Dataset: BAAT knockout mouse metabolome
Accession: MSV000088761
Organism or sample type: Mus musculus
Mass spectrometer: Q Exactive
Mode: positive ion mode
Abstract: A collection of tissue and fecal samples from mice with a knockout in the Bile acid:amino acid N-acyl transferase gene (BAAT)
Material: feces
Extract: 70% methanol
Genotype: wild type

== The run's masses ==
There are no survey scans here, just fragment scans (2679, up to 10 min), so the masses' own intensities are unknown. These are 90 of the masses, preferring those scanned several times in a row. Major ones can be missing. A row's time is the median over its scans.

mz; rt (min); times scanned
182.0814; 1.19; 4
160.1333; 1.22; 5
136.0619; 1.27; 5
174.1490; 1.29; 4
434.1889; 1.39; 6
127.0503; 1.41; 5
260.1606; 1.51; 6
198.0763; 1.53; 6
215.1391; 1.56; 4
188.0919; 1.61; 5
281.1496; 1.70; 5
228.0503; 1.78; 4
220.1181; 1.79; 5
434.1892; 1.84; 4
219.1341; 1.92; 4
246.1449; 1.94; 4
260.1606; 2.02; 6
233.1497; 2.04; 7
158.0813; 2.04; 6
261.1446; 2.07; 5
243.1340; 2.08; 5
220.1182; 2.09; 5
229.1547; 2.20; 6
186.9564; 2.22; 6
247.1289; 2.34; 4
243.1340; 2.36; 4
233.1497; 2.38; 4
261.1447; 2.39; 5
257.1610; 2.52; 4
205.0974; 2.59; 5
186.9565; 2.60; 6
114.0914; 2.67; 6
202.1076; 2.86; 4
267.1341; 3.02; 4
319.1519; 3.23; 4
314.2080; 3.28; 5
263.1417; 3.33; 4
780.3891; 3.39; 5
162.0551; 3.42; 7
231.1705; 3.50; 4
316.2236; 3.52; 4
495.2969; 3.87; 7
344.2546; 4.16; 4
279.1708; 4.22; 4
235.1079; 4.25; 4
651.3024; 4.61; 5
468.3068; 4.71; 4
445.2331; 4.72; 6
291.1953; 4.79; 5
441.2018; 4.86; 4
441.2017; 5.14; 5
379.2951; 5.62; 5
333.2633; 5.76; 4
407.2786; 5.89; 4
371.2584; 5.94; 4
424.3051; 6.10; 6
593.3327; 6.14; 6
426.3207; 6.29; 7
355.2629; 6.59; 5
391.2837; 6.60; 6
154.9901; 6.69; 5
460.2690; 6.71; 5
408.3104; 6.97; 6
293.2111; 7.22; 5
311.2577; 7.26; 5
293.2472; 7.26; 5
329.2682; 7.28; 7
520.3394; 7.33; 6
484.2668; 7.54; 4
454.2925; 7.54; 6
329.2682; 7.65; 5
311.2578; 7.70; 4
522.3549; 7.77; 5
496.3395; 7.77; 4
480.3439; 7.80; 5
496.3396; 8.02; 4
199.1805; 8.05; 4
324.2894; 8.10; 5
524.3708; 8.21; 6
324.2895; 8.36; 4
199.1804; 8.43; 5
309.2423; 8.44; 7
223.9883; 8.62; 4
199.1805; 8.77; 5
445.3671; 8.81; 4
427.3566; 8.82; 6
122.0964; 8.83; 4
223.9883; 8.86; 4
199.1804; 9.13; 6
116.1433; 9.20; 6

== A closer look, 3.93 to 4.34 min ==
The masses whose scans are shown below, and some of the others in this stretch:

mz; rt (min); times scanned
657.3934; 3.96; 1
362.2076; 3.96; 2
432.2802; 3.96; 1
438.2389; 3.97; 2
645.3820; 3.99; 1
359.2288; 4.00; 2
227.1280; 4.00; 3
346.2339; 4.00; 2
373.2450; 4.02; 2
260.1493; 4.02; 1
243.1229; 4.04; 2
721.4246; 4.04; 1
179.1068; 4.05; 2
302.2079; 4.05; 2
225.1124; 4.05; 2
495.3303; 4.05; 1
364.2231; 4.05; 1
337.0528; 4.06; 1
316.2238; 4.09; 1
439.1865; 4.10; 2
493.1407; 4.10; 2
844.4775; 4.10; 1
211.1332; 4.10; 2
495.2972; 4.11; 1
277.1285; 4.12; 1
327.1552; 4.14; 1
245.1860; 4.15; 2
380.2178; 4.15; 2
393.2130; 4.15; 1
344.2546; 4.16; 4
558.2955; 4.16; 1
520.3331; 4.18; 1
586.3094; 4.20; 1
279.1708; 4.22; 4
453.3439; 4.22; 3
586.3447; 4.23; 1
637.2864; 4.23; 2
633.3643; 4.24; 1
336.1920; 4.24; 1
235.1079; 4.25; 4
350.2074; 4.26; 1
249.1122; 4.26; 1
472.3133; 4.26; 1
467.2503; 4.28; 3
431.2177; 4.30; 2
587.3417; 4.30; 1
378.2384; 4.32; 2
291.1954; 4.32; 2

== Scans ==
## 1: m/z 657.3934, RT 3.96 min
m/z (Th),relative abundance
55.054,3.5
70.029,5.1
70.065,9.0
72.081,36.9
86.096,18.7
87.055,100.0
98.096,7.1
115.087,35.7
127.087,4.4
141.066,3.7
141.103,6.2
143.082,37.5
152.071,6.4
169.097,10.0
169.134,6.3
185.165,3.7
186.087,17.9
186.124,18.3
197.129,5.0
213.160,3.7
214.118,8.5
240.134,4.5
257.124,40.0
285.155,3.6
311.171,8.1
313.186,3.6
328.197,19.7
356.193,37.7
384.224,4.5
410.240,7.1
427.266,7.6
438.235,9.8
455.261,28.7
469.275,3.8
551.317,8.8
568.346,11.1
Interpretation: Best ion formula, uncertain: C29H53N8O9+. (p = 0.65).
Annotated peaks:
  m/z 70.029 C3H4NO+
  m/z 70.065 C4H8N+
  m/z 72.081 C4H10N+
  m/z 86.096 C5H12N+
  m/z 87.055 C3H7N2O+
  m/z 98.096 C6H12N+
  m/z 115.087 C5H11N2O+
  m/z 127.087 C6H11N2O+
  m/z 141.103 C7H13N2O+
  m/z 143.082 C6H11N2O2+
  m/z 152.071 C8H10NO2+
  m/z 169.097 C8H13N2O2+
  m/z 169.134 C9H17N2O+
  m/z 186.087 C7H12N3O3+
  m/z 186.124 C8H16N3O2+
  m/z 197.129 C10H17N2O2+
  m/z 214.118 C9H16N3O3+
  m/z 240.134 C11H18N3O3+
  m/z 257.124 C10H17N4O4+
  m/z 311.171 C14H23N4O4+
  m/z 438.235 C20H32N5O6+
  m/z 455.261 C20H35N6O6+
  m/z 551.317 C26H43N6O7+
  m/z 568.346 C26H46N7O7+ (loss of C3H7NO2)

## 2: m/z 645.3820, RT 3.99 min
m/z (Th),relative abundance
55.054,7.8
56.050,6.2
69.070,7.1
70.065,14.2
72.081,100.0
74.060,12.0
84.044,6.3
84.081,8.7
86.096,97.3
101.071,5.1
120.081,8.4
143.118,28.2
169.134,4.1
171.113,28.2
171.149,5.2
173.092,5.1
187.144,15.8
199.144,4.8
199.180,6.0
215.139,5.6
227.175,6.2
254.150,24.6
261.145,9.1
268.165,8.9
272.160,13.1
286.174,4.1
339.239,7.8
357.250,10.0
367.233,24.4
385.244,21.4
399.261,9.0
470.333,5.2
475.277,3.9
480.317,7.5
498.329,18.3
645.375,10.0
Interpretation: Ion C29H53N6O10+, likely [M+H]+ of C29H52N6O10; structure open. (p = 0.77).
Annotated peaks:
  m/z 55.054 C4H7+
  m/z 56.050 C3H6N+
  m/z 69.070 C5H9+
  m/z 70.065 C4H8N+
  m/z 72.081 C4H10N+
  m/z 74.060 C3H8NO+
  m/z 84.044 C4H6NO+
  m/z 84.081 C5H10N+
  m/z 86.096 C5H12N+
  m/z 101.071 C4H9N2O+
  m/z 120.081 C8H10N+
  m/z 143.118 C7H15N2O+
  m/z 171.113 C8H15N2O2+
  m/z 171.149 C9H19N2O+
  m/z 173.092 C7H13N2O3+
  m/z 187.144 C9H19N2O2+
  m/z 199.144 C10H19N2O2+
  m/z 199.180 C11H23N2O+
  m/z 215.139 C10H19N2O3+
  m/z 227.175 C12H23N2O2+
  m/z 254.150 C12H20N3O3+
  m/z 261.145 C11H21N2O5+
  m/z 268.165 C13H22N3O3+
  m/z 272.160 C12H22N3O4+
  m/z 357.250 C17H33N4O4+
  m/z 399.261 C19H35N4O5+
  m/z 645.375 precursor

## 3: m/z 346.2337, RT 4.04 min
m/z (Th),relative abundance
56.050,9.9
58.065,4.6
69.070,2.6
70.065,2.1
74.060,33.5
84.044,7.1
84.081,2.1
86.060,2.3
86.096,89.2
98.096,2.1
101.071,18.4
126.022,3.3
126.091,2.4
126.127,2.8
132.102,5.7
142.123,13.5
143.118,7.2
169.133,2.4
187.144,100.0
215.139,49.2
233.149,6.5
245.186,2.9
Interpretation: Ion C16H32N3O5+, likely [M+H]+ of C16H31N3O5; structure open. (p = 1.00).
Annotated peaks:
  m/z 56.050 C3H6N+
  m/z 58.065 C3H8N+
  m/z 74.060 C3H8NO+
  m/z 84.044 C4H6NO+
  m/z 86.096 C5H12N+
  m/z 101.071 C4H9N2O+
  m/z 132.102 C6H14NO2+
  m/z 142.123 C8H16NO+
  m/z 143.118 C7H15N2O+
  m/z 187.144 C9H19N2O2+
  m/z 215.139 C10H19N2O3+
  m/z 233.149 C10H21N2O4+
Chance of each structure for C16H31N3O5 [M+H]+:
  Thr-Ile-Ile, CCC(C)C(NC(=O)C(NC(=O)C(N)C(C)O)C(C)CC)C(=O)O, p=0.13
  Thr-Ile-Leu, CCC(C)C(NC(=O)C(N)C(C)O)C(=O)NC(CC(C)C)C(=O)O, p=0.07
  Thr-Leu-Ile, CCC(C)C(NC(=O)C(CC(C)C)NC(=O)C(N)C(C)O)C(=O)O, p=0.05
  none of these, p=0.75

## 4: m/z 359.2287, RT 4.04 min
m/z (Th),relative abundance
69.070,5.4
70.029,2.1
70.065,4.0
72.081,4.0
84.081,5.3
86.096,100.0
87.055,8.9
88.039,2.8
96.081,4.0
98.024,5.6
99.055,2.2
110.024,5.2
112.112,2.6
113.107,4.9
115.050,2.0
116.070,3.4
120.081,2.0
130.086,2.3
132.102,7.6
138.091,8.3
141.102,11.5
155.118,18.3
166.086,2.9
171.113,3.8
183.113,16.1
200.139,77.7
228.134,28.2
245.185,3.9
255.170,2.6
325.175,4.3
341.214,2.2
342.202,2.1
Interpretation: Ion C16H31N4O5+, likely [M+H]+ of C16H30N4O5; structure open. (p = 1.00).
Annotated peaks:
  m/z 69.070 C5H9+
  m/z 72.081 C4H10N+
  m/z 84.081 C5H10N+
  m/z 86.096 C5H12N+
  m/z 87.055 C3H7N2O+
  m/z 98.024 C4H4NO2+
  m/z 110.024 C5H4NO2+
  m/z 113.107 C6H13N2+
  m/z 132.102 C6H14NO2+
  m/z 138.091 C8H12NO+
  m/z 141.102 C7H13N2O+
  m/z 155.118 C8H15N2O+
  m/z 183.113 C9H15N2O2+
  m/z 200.139 C9H18N3O2+
  m/z 228.134 C10H18N3O3+
Chance of each structure for C16H30N4O5 [M+H]+:
  Asn-Ile-Ile, CCC(C)C(NC(=O)C(NC(=O)C(N)CC(N)=O)C(C)CC)C(=O)O, p=0.10
  Asn-Ile-Leu, CCC(C)C(NC(=O)C(N)CC(N)=O)C(=O)NC(CC(C)C)C(=O)O, p=0.04
  Asn-Leu-Ile, CCC(C)C(NC(=O)C(CC(C)C)NC(=O)C(N)CC(N)=O)C(=O)O, p=0.04
  none of these, p=0.82

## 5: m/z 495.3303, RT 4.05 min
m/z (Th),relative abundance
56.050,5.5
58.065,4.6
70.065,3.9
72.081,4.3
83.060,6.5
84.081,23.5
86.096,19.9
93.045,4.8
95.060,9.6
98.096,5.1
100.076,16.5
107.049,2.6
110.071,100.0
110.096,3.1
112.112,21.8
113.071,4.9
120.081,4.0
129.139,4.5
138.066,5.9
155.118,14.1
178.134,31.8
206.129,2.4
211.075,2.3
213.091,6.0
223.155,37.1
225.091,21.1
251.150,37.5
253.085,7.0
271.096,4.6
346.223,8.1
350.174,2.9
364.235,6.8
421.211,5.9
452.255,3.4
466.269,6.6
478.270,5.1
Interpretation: Ion C24H43N6O5+, likely [M+H]+ of C24H42N6O5; structure open. A better scan would help confirm this. (p = 0.71).
Annotated peaks:
  m/z 56.050 C3H6N+
  m/z 58.065 C3H8N+
  m/z 72.081 C4H10N+
  m/z 83.060 C4H7N2+
  m/z 84.081 C5H10N+
  m/z 86.096 C5H12N+
  m/z 93.045 C5H5N2+
  m/z 95.060 C5H7N2+
  m/z 98.096 C6H12N+
  m/z 100.076 C5H10NO+
  m/z 110.071 C5H8N3+
  m/z 112.112 C7H14N+
  m/z 113.071 C5H9N2O+
  m/z 129.139 C7H17N2+
  m/z 138.066 C6H8N3O+
  m/z 155.118 C8H15N2O+
  m/z 178.134 C10H16N3+
  m/z 213.091 C14H13O2+
  m/z 223.155 C11H19N4O+
  m/z 225.091 C15H13O2+
  m/z 251.150 C12H19N4O2+
  m/z 253.085 C16H13O3+
  m/z 271.096 C16H15O4+
  m/z 346.223 C18H28N5O2+
  m/z 364.235 C18H30N5O3+

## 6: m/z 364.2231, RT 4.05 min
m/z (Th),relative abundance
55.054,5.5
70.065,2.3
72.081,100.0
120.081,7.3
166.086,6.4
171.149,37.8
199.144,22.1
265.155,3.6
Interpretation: [M+H]+ of C19H29N3O4; probably Val-Val-Phe, CC(C)C(N)C(=O)NC(C(=O)NC(Cc1ccccc1)C(=O)O)C(C)C or a near isomer. (p = 0.76).
Annotated peaks:
  m/z 55.054 C4H7+
  m/z 72.081 C4H10N+
  m/z 120.081 C8H10N+
  m/z 166.086 C9H12NO2+
  m/z 171.149 C9H19N2O+
  m/z 199.144 C10H19N2O2+

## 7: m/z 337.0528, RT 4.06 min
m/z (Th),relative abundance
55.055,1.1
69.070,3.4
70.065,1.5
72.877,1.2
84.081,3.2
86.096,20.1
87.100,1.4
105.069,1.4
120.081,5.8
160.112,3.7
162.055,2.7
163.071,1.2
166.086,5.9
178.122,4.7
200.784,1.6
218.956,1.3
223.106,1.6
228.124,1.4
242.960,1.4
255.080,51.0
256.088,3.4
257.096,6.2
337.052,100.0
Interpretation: Mass differences fit SO3 to 257.096. Small ions: 120.081 C8H10N+, 86.096 C5H12N+, 84.081 C5H10N+, 69.070 C5H9+. Formula: undetermined. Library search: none.

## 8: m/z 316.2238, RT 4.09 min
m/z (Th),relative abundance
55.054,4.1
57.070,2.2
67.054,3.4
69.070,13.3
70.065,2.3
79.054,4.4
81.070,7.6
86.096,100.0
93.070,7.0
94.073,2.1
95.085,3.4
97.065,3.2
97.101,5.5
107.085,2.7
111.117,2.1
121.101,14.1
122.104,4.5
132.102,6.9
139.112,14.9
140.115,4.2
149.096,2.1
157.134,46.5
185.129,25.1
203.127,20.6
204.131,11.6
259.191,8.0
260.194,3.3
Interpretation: Ion C15H30N3O4+, likely [M+H]+ of C15H29N3O4; structure open. (p = 0.83).
Annotated peaks:
  m/z 55.054 C4H7+
  m/z 69.070 C5H9+
  m/z 79.054 C6H7+
  m/z 81.070 C6H9+
  m/z 86.096 C5H12N+
  m/z 93.070 C7H9+
  m/z 97.101 C7H13+
  m/z 121.101 C9H13+
  m/z 132.102 C6H14NO2+
  m/z 139.112 C9H15O+
  m/z 157.134 C8H17N2O+
  m/z 185.129 C9H17N2O2+
  m/z 203.127 C10H19O4+
  m/z 259.191 C14H27O4+ (loss of CH3N3)

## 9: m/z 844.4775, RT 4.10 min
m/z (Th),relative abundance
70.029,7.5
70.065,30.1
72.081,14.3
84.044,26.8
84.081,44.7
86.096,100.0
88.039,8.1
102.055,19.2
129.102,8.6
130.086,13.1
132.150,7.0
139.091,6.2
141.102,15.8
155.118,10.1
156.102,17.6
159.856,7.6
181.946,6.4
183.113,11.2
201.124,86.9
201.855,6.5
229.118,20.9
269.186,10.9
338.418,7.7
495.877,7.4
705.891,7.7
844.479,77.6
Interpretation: Ion C37H66N9O13+, likely [M+H]+ of C37H65N9O13; structure open. (p = 0.90).
Annotated peaks:
  m/z 70.029 C3H4NO+
  m/z 70.065 C4H8N+
  m/z 72.081 C4H10N+
  m/z 84.044 C4H6NO+
  m/z 84.081 C5H10N+
  m/z 86.096 C5H12N+
  m/z 88.039 C3H6NO2+
  m/z 102.055 C4H8NO2+
  m/z 129.102 C6H13N2O+
  m/z 130.086 C6H12NO2+
  m/z 132.150 C6H18N3+
  m/z 141.102 C7H13N2O+
  m/z 155.118 C8H15N2O+
  m/z 156.102 C8H14NO2+
  m/z 183.113 C9H15N2O2+
  m/z 201.124 C9H17N2O3+
  m/z 229.118 C10H17N2O4+
  m/z 269.186 C14H25N2O3+
  m/z 844.479 precursor

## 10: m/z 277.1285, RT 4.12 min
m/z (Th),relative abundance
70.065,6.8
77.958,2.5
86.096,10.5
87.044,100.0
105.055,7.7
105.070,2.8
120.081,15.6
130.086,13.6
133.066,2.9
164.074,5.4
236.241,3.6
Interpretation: Small ions: 130.086 C6H12NO2+, 120.081 C8H10N+, 105.055 C4H9O3+, 87.044 C4H7O2+, 86.096 C5H12N+, 70.065 C4H8N+. Formula: undetermined. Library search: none.

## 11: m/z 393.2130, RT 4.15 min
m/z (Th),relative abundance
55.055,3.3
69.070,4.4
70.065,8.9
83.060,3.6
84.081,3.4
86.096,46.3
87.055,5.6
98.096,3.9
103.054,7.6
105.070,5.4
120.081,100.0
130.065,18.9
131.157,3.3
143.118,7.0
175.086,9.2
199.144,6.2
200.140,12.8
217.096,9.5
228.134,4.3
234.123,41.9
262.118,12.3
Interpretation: Tentatively Asn-Phe-Leu, CC(C)CC(NC(=O)C(Cc1ccccc1)NC(=O)C(N)CC(N)=O)C(=O)O or a related isomer (C19H28N4O5, [M+H]+). (p = 0.52).
Annotated peaks:
  m/z 69.070 C5H9+
  m/z 70.065 C4H8N+
  m/z 86.096 C5H12N+
  m/z 87.055 C3H7N2O+
  m/z 103.054 C8H7+
  m/z 105.070 C8H9+
  m/z 120.081 C8H10N+
  m/z 130.065 C9H8N+
  m/z 143.118 C7H15N2O+
  m/z 175.086 C10H11N2O+
  m/z 199.144 C10H19N2O2+
  m/z 200.140 C9H18N3O2+
  m/z 228.134 C10H18N3O3+
  m/z 234.123 C12H16N3O2+
  m/z 262.118 C13H16N3O3+
Chance of each structure for C19H28N4O5 [M+H]+:
  Asn-Phe-Leu, CC(C)CC(NC(=O)C(Cc1ccccc1)NC(=O)C(N)CC(N)=O)C(=O)O, p=0.32
  Asn-Phe-Ile, CCC(C)C(NC(=O)C(Cc1ccccc1)NC(=O)C(N)CC(N)=O)C(=O)O, p=0.09
  none of these, p=0.59

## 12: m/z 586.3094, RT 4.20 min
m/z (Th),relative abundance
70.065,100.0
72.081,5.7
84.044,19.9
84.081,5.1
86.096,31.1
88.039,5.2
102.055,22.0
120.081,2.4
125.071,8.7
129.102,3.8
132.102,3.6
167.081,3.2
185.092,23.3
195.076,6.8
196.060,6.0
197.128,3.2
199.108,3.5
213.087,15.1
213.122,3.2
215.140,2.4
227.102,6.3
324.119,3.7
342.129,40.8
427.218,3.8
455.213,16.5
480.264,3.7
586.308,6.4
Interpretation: Tentatively CCC(C)C(NC(=O)C(CC(=O)O)NC(=O)C(NC(=O)C1CCCN1C(=O)C(N)CCC(=O)O)C(C)CC)C(=O)O or a related isomer (C26H43N5O10, [M+H]+). (p = 0.52). Likely class: Polypeptides.
Annotated peaks:
  m/z 70.065 C4H8N+
  m/z 72.081 C4H10N+
  m/z 84.044 C4H6NO+
  m/z 84.081 C5H10N+
  m/z 86.096 C5H12N+
  m/z 88.039 C3H6NO2+
  m/z 102.055 C4H8NO2+
  m/z 125.071 C6H9N2O+
  m/z 185.092 C8H13N2O3+
  m/z 195.076 C9H11N2O3+
  m/z 196.060 C9H10NO4+
  m/z 213.087 C9H13N2O4+
  m/z 227.102 C10H15N2O4+
  m/z 342.129 C14H20N3O7+
  m/z 455.213 C20H31N4O8+
  m/z 586.308 precursor

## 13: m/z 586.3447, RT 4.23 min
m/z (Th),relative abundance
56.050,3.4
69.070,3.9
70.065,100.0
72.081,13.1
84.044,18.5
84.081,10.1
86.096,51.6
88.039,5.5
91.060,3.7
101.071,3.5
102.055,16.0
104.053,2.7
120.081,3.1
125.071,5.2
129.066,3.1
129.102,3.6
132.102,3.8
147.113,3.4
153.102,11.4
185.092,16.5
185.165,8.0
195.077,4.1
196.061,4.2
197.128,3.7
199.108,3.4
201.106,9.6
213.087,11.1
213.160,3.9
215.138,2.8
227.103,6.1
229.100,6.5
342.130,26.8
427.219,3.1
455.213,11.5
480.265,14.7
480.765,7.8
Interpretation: Ranked ion formulas (unconfirmed): C27H48N5O9+, score 0.69. Top candidate: [M+H]+ of C27H47N5O9. Under C27H48N5O9+: assigned product ions: 480.265 C19H38N5O9+, 455.213 C20H31N4O8+, 342.130 C14H20N3O7+, 229.100 C18H13+, 227.103 C10H15N2O4+, 213.087 C9H13N2O4+, 196.061 C9H10NO4+, 195.077 C9H11N2O3+, 185.165 C10H21N2O+, 185.092 C8H13N2O3+, 153.102 C8H13N2O+, 125.071 C6H9N2O+, 102.055 C4H8NO2+, 88.039 C3H6NO2+, 86.096 C5H12N+, 84.081 C5H10N+, 84.044 C4H6NO+, 72.081 C4H10N+, 70.065 C4H8N+. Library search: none.

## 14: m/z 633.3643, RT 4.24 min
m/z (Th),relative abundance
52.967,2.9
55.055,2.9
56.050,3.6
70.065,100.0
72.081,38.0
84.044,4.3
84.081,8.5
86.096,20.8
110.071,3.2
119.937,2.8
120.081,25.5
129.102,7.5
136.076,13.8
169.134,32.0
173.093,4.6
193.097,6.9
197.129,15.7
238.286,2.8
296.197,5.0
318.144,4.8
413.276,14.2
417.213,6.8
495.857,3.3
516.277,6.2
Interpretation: Small ions: 169.134 C9H17N2O+, 136.076 C8H10NO+, 129.102 C6H13N2O+, 120.081 C8H10N+, 86.096 C5H12N+, 84.081 C5H10N+, 72.081 C4H10N+, 70.065 C4H8N+. Ranked ion formulas (unconfirmed): C36H49N4O6+, score 0.16. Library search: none.

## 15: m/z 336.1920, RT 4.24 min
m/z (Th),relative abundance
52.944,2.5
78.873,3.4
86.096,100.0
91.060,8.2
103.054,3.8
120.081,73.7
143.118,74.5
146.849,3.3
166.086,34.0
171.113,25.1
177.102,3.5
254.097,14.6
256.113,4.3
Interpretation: Ion C17H26N3O4+, likely [M+H]+ of C17H25N3O4; structure open. (p = 0.99).
Annotated peaks:
  m/z 86.096 C5H12N+
  m/z 120.081 C8H10N+
  m/z 143.118 C7H15N2O+
  m/z 166.086 C9H12NO2+
  m/z 171.113 C8H15N2O2+
Chance of each structure for C17H25N3O4 [M+H]+:
  Gly-Ile-Phe, CCC(C)C(NC(=O)CN)C(=O)NC(Cc1ccccc1)C(=O)O, p=0.22
  Gly-Leu-Phe, CC(C)CC(NC(=O)CN)C(=O)NC(Cc1ccccc1)C(=O)O, p=0.19
  none of these, p=0.59

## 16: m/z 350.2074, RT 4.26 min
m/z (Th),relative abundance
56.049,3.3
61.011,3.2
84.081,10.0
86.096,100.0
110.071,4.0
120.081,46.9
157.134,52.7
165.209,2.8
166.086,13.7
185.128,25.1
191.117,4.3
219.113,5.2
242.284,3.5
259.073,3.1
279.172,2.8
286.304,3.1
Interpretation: [M+H]+ of C18H27N3O4; probably Ile-Ala-Phe, CCC(C)C(N)C(=O)NC(C)C(=O)NC(Cc1ccccc1)C(=O)O or a near isomer. (p = 0.71).
Annotated peaks:
  m/z 84.081 C5H10N+
  m/z 86.096 C5H12N+
  m/z 120.081 C8H10N+
  m/z 157.134 C8H17N2O+
  m/z 166.086 C9H12NO2+
  m/z 185.128 C9H17N2O2+
  m/z 191.117 C11H15N2O+
  m/z 219.113 C12H15N2O2+

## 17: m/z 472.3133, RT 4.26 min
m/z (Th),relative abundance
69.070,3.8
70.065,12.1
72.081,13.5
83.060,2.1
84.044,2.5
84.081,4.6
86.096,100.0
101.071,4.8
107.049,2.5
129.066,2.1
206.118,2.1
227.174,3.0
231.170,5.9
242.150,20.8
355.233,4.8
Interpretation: Ion C22H42N5O6+, likely [M+H]+ of C22H41N5O6; structure open. (p = 0.87).
Annotated peaks:
  m/z 70.065 C4H8N+
  m/z 72.081 C4H10N+
  m/z 84.081 C5H10N+
  m/z 86.096 C5H12N+
  m/z 101.071 C4H9N2O+
  m/z 231.170 C11H23N2O3+
  m/z 242.150 C11H20N3O3+
  m/z 355.233 C17H31N4O4+

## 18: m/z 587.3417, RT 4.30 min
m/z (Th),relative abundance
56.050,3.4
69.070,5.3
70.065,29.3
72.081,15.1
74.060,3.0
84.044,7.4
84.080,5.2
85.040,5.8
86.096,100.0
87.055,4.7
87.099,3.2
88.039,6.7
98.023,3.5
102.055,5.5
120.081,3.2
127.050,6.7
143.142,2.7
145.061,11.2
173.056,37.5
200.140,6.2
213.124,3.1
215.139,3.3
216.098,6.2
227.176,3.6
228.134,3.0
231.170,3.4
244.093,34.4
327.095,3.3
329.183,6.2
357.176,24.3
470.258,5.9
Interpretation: Best ion formula, uncertain: C26H47N6O9+. (p = 0.69).
Annotated peaks:
  m/z 69.070 C5H9+
  m/z 70.065 C4H8N+
  m/z 72.081 C4H10N+
  m/z 84.044 C4H6NO+
  m/z 84.080 C5H10N+
  m/z 85.040 C3H5N2O+
  m/z 86.096 C5H12N+
  m/z 87.055 C3H7N2O+
  m/z 88.039 C3H6NO2+
  m/z 102.055 C4H8NO2+
  m/z 127.050 C5H7N2O2+
  m/z 145.061 C5H9N2O3+
  m/z 173.056 C6H9N2O4+
  m/z 200.140 C9H18N3O2+
  m/z 216.098 C8H14N3O4+
  m/z 244.093 C9H14N3O5+
  m/z 329.183 C14H25N4O5+
  m/z 357.176 C15H25N4O6+

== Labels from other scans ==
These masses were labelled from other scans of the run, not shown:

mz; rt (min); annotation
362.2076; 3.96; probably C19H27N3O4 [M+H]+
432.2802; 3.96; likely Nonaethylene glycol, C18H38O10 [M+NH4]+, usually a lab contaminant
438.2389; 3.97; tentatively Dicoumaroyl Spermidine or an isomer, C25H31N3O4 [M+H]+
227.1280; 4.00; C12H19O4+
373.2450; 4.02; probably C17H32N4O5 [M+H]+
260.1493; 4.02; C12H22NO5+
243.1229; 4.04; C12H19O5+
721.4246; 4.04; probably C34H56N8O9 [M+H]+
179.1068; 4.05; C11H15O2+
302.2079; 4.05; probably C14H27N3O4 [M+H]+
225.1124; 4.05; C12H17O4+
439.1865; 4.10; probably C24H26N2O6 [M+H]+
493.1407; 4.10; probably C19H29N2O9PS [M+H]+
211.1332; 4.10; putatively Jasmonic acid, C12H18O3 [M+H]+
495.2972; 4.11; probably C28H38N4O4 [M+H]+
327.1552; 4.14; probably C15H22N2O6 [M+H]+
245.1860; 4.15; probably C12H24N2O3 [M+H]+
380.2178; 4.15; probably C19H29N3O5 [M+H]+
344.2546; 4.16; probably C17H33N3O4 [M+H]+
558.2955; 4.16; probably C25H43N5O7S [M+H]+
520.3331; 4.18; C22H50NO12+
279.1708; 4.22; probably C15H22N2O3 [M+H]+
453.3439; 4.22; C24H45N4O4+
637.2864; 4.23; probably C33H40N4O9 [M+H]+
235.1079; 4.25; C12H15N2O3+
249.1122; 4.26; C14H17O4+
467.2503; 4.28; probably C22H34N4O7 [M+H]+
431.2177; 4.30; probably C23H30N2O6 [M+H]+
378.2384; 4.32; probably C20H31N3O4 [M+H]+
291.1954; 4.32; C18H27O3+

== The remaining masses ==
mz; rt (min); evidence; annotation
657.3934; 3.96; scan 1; tentatively C29H53N8O9+
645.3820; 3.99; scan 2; probably C29H52N6O10 [M+H]+
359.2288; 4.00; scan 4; probably C16H30N4O5 [M+H]+
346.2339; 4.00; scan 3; probably C16H31N3O5 [M+H]+
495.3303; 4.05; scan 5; probably C24H42N6O5 [M+H]+
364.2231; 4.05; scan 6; likely Val-Val-Phe or an isomer, C19H29N3O4 [M+H]+
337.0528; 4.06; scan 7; unknown
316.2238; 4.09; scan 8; probably C15H29N3O4 [M+H]+
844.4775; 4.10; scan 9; probably C37H65N9O13 [M+H]+
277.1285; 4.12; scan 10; unknown
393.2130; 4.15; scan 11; tentatively Asn-Phe-Leu or an isomer, C19H28N4O5 [M+H]+
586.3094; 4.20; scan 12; tentatively CCC(C)C(NC(=O)C(CC(=O)O)NC(=O)C(NC(=O)C1CCCN1C(=O)C(N)CCC(=O)O)C(C)CC)C(=O)O or an isomer, C26H43N5O10 [M+H]+
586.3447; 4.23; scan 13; unknown
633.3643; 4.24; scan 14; unknown
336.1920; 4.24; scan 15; probably C17H25N3O4 [M+H]+
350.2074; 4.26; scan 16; likely Ile-Ala-Phe or an isomer, C18H27N3O4 [M+H]+
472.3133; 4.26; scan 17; probably C22H41N5O6 [M+H]+
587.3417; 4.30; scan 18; tentatively C26H47N6O9+